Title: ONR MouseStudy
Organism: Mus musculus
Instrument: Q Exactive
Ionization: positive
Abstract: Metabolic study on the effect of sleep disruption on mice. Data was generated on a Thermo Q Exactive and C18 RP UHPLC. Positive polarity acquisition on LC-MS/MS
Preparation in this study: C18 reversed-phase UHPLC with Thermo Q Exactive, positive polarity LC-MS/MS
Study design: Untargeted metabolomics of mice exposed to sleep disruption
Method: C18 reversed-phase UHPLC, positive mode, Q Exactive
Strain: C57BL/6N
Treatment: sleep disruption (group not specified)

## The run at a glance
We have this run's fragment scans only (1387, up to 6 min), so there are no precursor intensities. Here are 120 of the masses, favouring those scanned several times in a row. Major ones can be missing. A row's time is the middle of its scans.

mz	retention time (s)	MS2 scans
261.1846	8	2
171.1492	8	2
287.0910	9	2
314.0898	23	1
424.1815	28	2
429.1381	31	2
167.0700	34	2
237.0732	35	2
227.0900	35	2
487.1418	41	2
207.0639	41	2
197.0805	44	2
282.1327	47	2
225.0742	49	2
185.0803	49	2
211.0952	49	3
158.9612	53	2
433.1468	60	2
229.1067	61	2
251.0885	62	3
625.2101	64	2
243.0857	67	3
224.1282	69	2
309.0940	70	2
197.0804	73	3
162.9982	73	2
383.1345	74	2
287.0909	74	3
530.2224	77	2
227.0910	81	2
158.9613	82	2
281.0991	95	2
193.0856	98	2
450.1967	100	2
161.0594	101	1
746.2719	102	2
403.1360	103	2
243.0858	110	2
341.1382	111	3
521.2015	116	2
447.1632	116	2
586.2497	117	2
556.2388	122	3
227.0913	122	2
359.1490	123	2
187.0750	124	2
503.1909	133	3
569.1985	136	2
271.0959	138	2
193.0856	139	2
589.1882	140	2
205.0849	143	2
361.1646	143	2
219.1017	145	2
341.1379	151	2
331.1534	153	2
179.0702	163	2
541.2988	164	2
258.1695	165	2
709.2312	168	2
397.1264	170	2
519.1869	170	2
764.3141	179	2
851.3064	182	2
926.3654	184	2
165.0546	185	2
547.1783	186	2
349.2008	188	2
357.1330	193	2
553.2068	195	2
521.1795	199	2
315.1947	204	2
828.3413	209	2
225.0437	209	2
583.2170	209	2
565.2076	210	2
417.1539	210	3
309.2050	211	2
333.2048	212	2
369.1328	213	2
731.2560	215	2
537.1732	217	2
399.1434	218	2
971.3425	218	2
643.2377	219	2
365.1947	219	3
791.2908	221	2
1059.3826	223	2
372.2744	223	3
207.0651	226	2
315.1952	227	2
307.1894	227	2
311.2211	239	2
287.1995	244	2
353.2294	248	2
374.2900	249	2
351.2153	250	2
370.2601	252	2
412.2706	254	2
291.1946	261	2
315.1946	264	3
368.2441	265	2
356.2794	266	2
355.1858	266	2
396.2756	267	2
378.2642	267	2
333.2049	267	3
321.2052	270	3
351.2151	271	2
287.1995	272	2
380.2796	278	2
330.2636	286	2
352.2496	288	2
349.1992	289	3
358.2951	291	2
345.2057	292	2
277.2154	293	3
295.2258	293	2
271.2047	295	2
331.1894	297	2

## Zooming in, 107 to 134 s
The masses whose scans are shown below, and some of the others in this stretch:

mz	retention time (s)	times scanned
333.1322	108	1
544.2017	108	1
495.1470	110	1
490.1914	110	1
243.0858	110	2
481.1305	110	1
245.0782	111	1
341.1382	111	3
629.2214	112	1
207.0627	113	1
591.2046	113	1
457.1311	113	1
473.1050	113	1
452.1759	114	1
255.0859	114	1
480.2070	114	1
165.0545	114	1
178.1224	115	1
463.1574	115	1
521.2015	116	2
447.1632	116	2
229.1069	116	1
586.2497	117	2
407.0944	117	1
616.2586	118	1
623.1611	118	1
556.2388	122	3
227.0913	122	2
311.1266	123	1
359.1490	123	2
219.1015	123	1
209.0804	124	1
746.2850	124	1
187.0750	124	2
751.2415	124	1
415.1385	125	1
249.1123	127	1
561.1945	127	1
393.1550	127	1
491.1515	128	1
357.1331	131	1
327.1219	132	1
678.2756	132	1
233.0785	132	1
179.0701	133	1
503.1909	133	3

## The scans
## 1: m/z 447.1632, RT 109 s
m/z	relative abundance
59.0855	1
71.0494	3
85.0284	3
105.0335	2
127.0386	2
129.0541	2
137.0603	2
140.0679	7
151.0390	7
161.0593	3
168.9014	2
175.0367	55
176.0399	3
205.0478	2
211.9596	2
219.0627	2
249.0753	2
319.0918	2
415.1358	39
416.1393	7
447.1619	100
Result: Likely formula C21H28O9 ([M+Na]+, ion C21H28NaO9+). Confidence 0.97.
Assigned peaks:
  447.1619 = precursor
  415.1358 = C20H24NaO8+ (CH4O lost)
  205.0478 = C9H10NaO4+
  175.0367 = C8H8NaO3+
  161.0593 = C10H9O2+
  151.0390 = C8H7O3+
  85.0284 = C4H5O2+
  71.0494 = C4H7O+
Chance of each structure for C21H28O9 [M+Na]+:
  COc1cc(C(OC)C(CO)Oc2ccc(C(O)C(O)CO)cc2OC)ccc1O 0.10
  other 0.90

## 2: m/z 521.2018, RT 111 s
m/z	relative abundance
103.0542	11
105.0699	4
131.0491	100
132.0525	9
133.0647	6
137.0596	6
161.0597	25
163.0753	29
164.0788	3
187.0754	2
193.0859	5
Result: Ion formula C26H33O11+; adduct and structure open. Confidence 1.00.
Assigned peaks:
  193.0859 = C11H13O3+
  163.0753 = C10H11O2+
  161.0597 = C10H9O2+
  133.0647 = C9H9O+
  131.0491 = C9H7O+
  105.0699 = C8H9+
  103.0542 = C8H7+

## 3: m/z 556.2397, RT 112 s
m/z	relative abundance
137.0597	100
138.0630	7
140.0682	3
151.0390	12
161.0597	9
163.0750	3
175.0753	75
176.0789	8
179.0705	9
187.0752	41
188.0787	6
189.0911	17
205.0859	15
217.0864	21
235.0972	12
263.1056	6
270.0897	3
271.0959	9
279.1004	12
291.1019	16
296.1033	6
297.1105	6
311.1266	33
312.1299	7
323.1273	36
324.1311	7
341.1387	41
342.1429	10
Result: [M+NH4]+ of C26H34O12: COc1cc(C(O)C2COC(c3ccc(OC4OC(CO)C(O)C(O)C4O)c(OC)c3)C2CO)ccc1O, or an isomer much like it. Confidence 0.92. Class: Lignan glycosides.
Assigned peaks:
  297.1105 = C18H17O4+
  291.1019 = C19H15O3+
  279.1004 = C18H15O3+
  271.0959 = C16H15O4+
  263.1056 = C18H15O2+
  235.0972 = C13H15O4+
  217.0864 = C13H13O3+
  205.0859 = C12H13O3+
  189.0911 = C12H13O2+
  187.0752 = C12H11O2+
  179.0705 = C10H11O3+
  175.0753 = C11H11O2+
  161.0597 = C10H9O2+
  151.0390 = C8H7O3+
Chance of each structure for C26H34O12 [M+NH4]+:
  olivil 4-O-glucopyranoside, COc1cc(CC2(O)COC(c3ccc(OC4OC(CO)C(O)C(O)C4O)c(OC)c3)C2CO)ccc1O 0.08
  COc1cc(C(O)C2COC(c3ccc(OC4OC(CO)C(O)C(O)C4O)c(OC)c3)C2CO)ccc1O 0.08
  Olivil 4'-O-glucoside, COc1cc(C2OCC(O)(Cc3ccc(OC4OC(CO)C(O)C(O)C4O)c(OC)c3)C2CO)ccc1O 0.06
  COc1cc2c(cc1O)CC(O)(CO)C(CO)C2c1ccc(OC2OC(CO)C(O)C(O)C2O)c(OC)c1 0.05
  Tanegoside (Not validated), COc1cc(C2OCC(C(OC3OC(CO)C(O)C(O)C3O)c3ccc(O)c(OC)c3)C2CO)ccc1O 0.04
  other 0.69

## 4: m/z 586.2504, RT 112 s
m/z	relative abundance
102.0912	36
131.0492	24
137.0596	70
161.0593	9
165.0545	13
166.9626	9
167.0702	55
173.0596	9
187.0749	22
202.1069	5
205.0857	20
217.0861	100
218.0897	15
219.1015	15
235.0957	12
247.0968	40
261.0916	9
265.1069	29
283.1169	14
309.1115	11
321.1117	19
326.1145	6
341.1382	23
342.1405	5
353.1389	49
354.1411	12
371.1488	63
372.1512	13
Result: Ion formula C27H40NO13+; adduct and structure open. Confidence 1.00. Class: Lignan glycosides.
Assigned peaks:
  321.1117 = C20H17O4+
  309.1115 = C19H17O4+
  283.1169 = C14H19O6+
  265.1069 = C14H17O5+
  261.0916 = C18H13O2+
  247.0968 = C14H15O4+
  235.0957 = C13H15O4+
  219.1015 = C13H15O3+
  217.0861 = C13H13O3+
  205.0857 = C12H13O3+
  202.1069 = C9H16NO4+
  187.0749 = C12H11O2+
  173.0596 = C11H9O2+
  167.0702 = C9H11O3+
  165.0545 = C9H9O3+
  161.0593 = C10H9O2+
  131.0492 = C9H7O+

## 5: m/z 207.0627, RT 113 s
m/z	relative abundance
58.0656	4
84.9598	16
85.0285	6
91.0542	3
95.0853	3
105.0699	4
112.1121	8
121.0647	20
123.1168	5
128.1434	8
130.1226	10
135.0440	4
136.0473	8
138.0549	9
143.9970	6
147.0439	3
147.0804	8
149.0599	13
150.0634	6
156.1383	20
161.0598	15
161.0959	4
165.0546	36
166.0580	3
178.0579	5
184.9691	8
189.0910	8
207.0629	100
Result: Likely formula C9H12O4 ([M+Na]+, ion C9H12NaO4+).

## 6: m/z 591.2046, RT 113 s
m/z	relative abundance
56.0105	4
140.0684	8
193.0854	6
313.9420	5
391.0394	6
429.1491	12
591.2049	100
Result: Ion formula probably C27H36NaO13+. A better scan would help confirm this.

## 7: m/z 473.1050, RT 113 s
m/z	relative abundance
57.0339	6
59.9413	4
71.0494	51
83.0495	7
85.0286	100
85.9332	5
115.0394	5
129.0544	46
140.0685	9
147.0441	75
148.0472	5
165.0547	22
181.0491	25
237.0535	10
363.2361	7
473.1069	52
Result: Likely formula C18H26O12 ([M+K]+, ion C18H26KO12+). Another ion of the same compound would help confirm this. Confidence 0.83.
Assigned peaks:
  473.1069 = precursor
  181.0491 = C9H9O4+
  165.0547 = C9H9O3+
  147.0441 = C9H7O2+
  129.0544 = C6H9O3+
  115.0394 = C5H7O3+
  85.0286 = C4H5O2+
  83.0495 = C5H7O+
  71.0494 = C4H7O+
  57.0339 = C3H5O+

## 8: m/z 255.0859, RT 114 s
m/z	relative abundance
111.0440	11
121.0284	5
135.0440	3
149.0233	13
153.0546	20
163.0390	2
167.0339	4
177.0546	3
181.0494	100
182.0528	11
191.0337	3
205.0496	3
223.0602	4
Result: Likely formula C12H14O6 ([M+H]+, ion C12H15O6+). Confidence 0.89.
Assigned peaks:
  181.0494 = C9H9O4+ (C3H6O2 lost)
  153.0546 = C8H9O3+
  149.0233 = C8H5O3+
  121.0284 = C7H5O2+
  111.0440 = C6H7O2+

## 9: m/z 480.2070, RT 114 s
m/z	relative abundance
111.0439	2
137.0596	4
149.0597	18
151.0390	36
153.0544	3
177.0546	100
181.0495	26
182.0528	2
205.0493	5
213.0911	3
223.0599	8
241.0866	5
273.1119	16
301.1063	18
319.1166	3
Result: Likely formula C20H30O12 ([M+NH4]+, ion C20H34NO12+). Confidence 0.82.
Assigned peaks:
  301.1063 = C17H17O5+
  241.0866 = C15H13O3+
  223.0599 = C11H11O5+
  205.0493 = C11H9O4+
  181.0495 = C9H9O4+
  177.0546 = C10H9O3+
  151.0390 = C8H7O3+
  149.0597 = C9H9O2+

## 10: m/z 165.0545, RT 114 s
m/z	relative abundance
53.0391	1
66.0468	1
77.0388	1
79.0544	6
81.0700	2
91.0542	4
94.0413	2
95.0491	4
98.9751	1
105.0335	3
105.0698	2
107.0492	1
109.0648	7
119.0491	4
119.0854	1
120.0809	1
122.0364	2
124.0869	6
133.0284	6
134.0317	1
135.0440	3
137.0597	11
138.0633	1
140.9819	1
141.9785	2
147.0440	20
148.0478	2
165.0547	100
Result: Ion formula C9H9O3+; adduct and structure open. Confidence 1.00.
Assigned peaks:
  165.0547 = precursor
  147.0440 = C9H7O2+ (H2O lost)
  135.0440 = C8H7O2+ (CH2O lost)
  133.0284 = C8H5O2+ (CH4O lost)
  119.0491 = C8H7O+ (CH2O2 lost)
  109.0648 = C7H9O+ (C2O2 lost)
  107.0492 = C7H7O+ (C2H2O2 lost)
  105.0335 = C7H5O+ (C2H4O2 lost)
  95.0491 = C6H7O+ (C3H2O2 lost)
  91.0542 = C7H7+ (C2H2O3 lost)
  81.0700 = C6H9+ (C3O3 lost)
  79.0544 = C6H7+ (C3H2O3 lost)

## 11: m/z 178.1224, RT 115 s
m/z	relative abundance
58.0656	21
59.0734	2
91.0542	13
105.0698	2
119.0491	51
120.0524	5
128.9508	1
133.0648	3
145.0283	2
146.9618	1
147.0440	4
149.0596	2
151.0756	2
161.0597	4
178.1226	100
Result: Ion formula C11H16NO+; adduct and structure open. Confidence 1.00.
Assigned peaks:
  178.1226 = precursor
  133.0648 = C9H9O+ (C2H7N lost)
  119.0491 = C8H7O+ (C3H9N lost)
  91.0542 = C7H7+ (C4H9NO lost)
  58.0656 = C3H8N+
Chance of each structure for C11H16NO [M]+:
  (2-formylphenyl)methyl-trimethylazanium, C[N+](C)(C)Cc1ccccc1C=O 0.16
  trimethyl(phenacyl)azanium, C[N+](C)(C)CC(=O)c1ccccc1 0.09
  (3-formylphenyl)methyl-trimethylazanium, C[N+](C)(C)Cc1cccc(C=O)c1 0.06
  other 0.69

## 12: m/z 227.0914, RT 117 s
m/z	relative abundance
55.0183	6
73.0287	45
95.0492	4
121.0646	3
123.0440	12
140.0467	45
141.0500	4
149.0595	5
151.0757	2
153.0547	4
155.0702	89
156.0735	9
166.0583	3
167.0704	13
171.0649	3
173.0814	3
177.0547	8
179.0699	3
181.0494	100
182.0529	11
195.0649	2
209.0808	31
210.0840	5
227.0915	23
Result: [M+H]+ of C11H14O5, probably COc1cc(C(=O)CCO)cc(OC)c1O. Confidence 0.72. Class: Organooxygen compounds.
Assigned peaks:
  227.0915 = precursor
  209.0808 = C11H13O4+ (H2O lost)
  181.0494 = C9H9O4+ (C2H6O lost)
  177.0547 = C10H9O3+
  167.0704 = C9H11O3+ (C2H4O2 lost)
  155.0702 = C8H11O3+ (*c1cc(OC)c(O)c(OC)c1)
  153.0547 = C8H9O3+ (*c1cc(OC)c(O)c(OC)c1)
  149.0595 = C9H9O2+ (C2H6O3 lost)
  140.0467 = C7H8O3+•
  123.0440 = C7H7O2+
  73.0287 = C3H5O2+
  55.0183 = C3H3O+
Chance of each structure for C11H14O5 [M+H]+:
  COc1cc(C(=O)CCO)cc(OC)c1O 0.72
  other 0.28

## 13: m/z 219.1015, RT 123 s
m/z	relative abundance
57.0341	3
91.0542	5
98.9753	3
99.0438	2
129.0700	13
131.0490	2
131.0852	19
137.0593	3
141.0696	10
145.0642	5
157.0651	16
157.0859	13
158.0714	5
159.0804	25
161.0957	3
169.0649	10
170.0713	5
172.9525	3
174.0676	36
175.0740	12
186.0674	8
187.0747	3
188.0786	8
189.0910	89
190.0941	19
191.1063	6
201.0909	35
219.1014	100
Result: Ion formula C13H15O3+; adduct and structure open. Confidence 1.00.
Assigned peaks:
  219.1014 = precursor
  201.0909 = C13H13O2+ (H2O lost)
  191.1063 = C12H15O2+ (CO lost)
  189.0910 = C12H13O2+ (CH2O lost)
  174.0676 = C11H10O2+•
  169.0649 = C12H9O+
  159.0804 = C11H11O+ (C2H4O2 lost)
  157.0651 = C11H9O+ (C2H6O2 lost)
  145.0642 = C10H9O+ (C3H6O2 lost)
  141.0696 = C11H9+ (C2H6O3 lost)
  131.0852 = C10H11+ (C3H4O3 lost)
  129.0700 = C10H9+ (C3H6O3 lost)
  91.0542 = C7H7+

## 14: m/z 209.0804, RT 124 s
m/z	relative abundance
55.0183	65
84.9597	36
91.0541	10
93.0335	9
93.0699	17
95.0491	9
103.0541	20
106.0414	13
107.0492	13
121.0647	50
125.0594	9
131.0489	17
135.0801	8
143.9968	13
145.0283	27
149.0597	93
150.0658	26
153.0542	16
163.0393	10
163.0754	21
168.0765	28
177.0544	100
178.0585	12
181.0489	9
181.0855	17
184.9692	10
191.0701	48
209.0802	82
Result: Level 3: C11H12O4 | [M+H]+ | Sinapaldehyde or isomer | c1(OC)cc(C=CC=O)cc(OC)c1O.
Assigned peaks:
  209.0802 = precursor
  191.0701 = C11H11O3+ (H2O lost)
  177.0544 = C10H9O3+ (CH4O lost)
  153.0542 = C8H9O3+ (C3H4O lost)
  149.0597 = C9H9O2+ (C2H4O2 lost)
  145.0283 = C9H5O2+
  131.0489 = C9H7O+ (C2H6O3 lost)
  121.0647 = C8H9O+ (C3H4O3 lost)
  107.0492 = C7H7O+
  103.0541 = C8H7+
  93.0699 = C7H9+
  91.0541 = C7H7+
  55.0183 = C3H3O+

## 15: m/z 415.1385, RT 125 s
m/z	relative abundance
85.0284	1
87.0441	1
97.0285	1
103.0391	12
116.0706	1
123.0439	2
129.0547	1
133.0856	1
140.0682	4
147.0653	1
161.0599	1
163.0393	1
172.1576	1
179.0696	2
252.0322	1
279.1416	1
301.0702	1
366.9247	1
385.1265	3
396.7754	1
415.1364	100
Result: Low-mass fragments fit 129.0547 C6H9O3+, 116.0706 C5H10NO2+, 103.0391 C4H7O3+, 97.0285 C5H5O2+, 87.0441 C4H7O2+, 85.0284 C4H5O2+. No formula scored well. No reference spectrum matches.

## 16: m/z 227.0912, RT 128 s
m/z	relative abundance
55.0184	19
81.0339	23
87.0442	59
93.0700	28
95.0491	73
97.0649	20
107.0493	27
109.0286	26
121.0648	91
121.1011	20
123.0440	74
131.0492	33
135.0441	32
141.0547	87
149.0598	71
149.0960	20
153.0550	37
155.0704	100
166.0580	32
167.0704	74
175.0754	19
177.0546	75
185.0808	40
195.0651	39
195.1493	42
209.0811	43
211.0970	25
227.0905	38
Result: Ion formula C11H15O5+; adduct and structure open. Confidence 1.00.
Assigned peaks:
  227.0905 = precursor
  209.0811 = C11H13O4+ (H2O lost)
  195.0651 = C10H11O4+ (CH4O lost)
  185.0808 = C9H13O4+ (C2H2O lost)
  177.0546 = C10H9O3+
  167.0704 = C9H11O3+ (C2H4O2 lost)
  155.0704 = C8H11O3+ (C3H4O2 lost)
  153.0550 = C8H9O3+ (C3H6O2 lost)
  149.0960 = C10H13O+ (CH2O4 lost)
  149.0598 = C9H9O2+ (C2H6O3 lost)
  141.0547 = C7H9O3+ (C4H6O2 lost)
  135.0441 = C8H7O2+ (C3H8O3 lost)
  131.0492 = C9H7O+
  123.0440 = C7H7O2+
  121.1011 = C9H13+
  121.0648 = C8H9O+
  109.0286 = C6H5O2+
  107.0493 = C7H7O+
  97.0649 = C6H9O+
  95.0491 = C6H7O+
  93.0700 = C7H9+
  87.0442 = C4H7O2+
  81.0339 = C5H5O+
  55.0184 = C3H3O+

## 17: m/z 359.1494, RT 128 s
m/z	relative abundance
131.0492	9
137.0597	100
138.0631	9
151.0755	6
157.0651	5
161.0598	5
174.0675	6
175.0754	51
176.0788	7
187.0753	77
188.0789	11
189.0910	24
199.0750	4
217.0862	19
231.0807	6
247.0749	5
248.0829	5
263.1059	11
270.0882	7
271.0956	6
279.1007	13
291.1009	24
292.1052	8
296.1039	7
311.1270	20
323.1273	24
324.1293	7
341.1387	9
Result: Tentative: pinoresinol (C20H22O6, [M+H]+), COc1cc(C2OCC3C(c4ccc(O)c(OC)c4)OCC23)ccc1O, or a close isomer.
Assigned peaks:
  341.1387 = C20H21O5+ (H2O lost)
  323.1273 = C20H19O4+ (2 H2O lost)
  311.1270 = C19H19O4+ (CH4O2 lost)
  291.1009 = C19H15O3+
  279.1007 = C18H15O3+
  271.0956 = C16H15O4+ (C4H8O2 lost)
  263.1059 = C18H15O2+
  247.0749 = C17H11O2+
  231.0807 = C17H11O+
  217.0862 = C13H13O3+
  199.0750 = C13H11O2+
  189.0910 = C12H13O2+
  187.0753 = C12H11O2+
  175.0754 = C11H11O2+
  157.0651 = C11H9O+
  151.0755 = C9H11O2+

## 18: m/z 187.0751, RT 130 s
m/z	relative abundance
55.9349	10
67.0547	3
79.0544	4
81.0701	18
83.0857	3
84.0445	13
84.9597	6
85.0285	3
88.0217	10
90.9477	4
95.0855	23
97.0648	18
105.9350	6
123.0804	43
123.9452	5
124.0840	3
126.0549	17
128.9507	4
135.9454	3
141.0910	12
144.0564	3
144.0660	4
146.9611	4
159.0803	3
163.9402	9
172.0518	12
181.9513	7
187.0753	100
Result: Ion formula probably C12H11O2+.

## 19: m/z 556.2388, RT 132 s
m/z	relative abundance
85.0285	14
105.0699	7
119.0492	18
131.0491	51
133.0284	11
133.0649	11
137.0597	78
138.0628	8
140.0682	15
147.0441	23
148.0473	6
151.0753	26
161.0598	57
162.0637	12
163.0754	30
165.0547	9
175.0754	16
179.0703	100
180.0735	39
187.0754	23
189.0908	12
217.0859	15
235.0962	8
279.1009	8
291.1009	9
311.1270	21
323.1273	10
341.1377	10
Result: [M+NH4]+ of C26H34O12; a weak lead is COc1cc(C(OC2OC(CO)C(O)C(O)C2O)C(CO)Oc2ccc(C=CCO)cc2OC)ccc1O or something close to it. Confidence 0.52.
Assigned peaks:
  291.1009 = C19H15O3+
  279.1009 = C18H15O3+
  235.0962 = C13H15O4+
  217.0859 = C13H13O3+
  189.0908 = C12H13O2+
  187.0754 = C12H11O2+
  179.0703 = C10H11O3+
  175.0754 = C11H11O2+
  165.0547 = C9H9O3+
  163.0754 = C10H11O2+
  161.0598 = C10H9O2+
  151.0753 = C9H11O2+
  147.0441 = C9H7O2+
  133.0649 = C9H9O+
  133.0284 = C8H5O2+
  131.0491 = C9H7O+
  119.0492 = C8H7O+
  105.0699 = C8H9+
  85.0285 = C4H5O2+

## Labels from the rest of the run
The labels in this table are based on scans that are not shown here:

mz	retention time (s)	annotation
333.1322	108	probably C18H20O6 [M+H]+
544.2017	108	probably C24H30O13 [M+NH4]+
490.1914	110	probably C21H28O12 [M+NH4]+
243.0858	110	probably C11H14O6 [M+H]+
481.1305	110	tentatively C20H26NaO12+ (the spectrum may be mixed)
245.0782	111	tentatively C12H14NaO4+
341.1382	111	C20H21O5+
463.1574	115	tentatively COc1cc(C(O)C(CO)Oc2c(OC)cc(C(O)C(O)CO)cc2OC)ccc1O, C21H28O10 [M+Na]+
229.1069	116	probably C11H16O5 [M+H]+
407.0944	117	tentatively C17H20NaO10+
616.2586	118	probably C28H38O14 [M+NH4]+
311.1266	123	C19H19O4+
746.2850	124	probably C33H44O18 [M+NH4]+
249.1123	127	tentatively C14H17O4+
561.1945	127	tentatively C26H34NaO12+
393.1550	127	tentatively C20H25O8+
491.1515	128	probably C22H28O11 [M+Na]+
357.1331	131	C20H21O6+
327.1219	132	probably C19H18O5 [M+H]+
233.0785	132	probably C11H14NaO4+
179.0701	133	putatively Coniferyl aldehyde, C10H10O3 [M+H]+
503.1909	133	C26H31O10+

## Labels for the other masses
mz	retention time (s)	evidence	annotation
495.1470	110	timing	probably [M+Na]+ of the molecule that gives 490.1914 (C21H28O12)
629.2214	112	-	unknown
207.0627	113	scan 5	probably C9H12O4 [M+Na]+
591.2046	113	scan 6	tentatively C27H36NaO13+
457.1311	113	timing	probably [M+Na]+ of the molecule that gives 473.1050 (C18H26O12)
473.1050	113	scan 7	probably C18H26O12 [M+K]+
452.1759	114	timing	probably [M+NH4]+ of the molecule that gives 473.1050 (C18H26O12)
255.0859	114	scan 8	probably C12H14O6 [M+H]+
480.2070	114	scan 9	probably C20H30O12 [M+NH4]+
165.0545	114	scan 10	C9H9O3+
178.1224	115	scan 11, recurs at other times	C11H16NO+ (perhaps background, or a peak's tail)
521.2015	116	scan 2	C26H33O11+
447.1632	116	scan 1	probably C21H28O9 [M+Na]+
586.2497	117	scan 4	C27H40NO13+
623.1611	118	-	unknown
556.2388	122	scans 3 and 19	COc1cc(C(O)C2COC(c3ccc(OC4OC(CO)C(O)C(O)C4O)c(OC)c3)C2CO)ccc1O or an isomer, C26H34O12 [M+NH4]+
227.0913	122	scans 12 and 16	likely COc1cc(C(=O)CCO)cc(OC)c1O, C11H14O5 [M+H]+
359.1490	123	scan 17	tentatively pinoresinol or an isomer, C20H22O6 [M+H]+
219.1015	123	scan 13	C13H15O3+
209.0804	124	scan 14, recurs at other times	tentatively Sinapaldehyde or an isomer, C11H12O4 [M+H]+ (perhaps background, or a peak's tail)
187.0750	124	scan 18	tentatively C12H11O2+
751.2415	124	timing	probably [M+Na]+ of the molecule that gives 746.2850 (C33H44O18)
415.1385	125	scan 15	unknown
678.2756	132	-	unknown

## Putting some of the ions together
- At 110 s, 2 masses probably come from one molecule, C21H28O12: 490.1914 [M+NH4]+ and 495.1470 [M+Na]+.
- At 113 s, 3 masses probably come from one molecule, C18H26O12: 473.1050 [M+K]+, 457.1311 [M+Na]+ and 452.1759 [M+NH4]+.
- At 124 s, 2 masses probably come from one molecule, C33H44O18: 746.2850 [M+NH4]+ and 751.2415 [M+Na]+.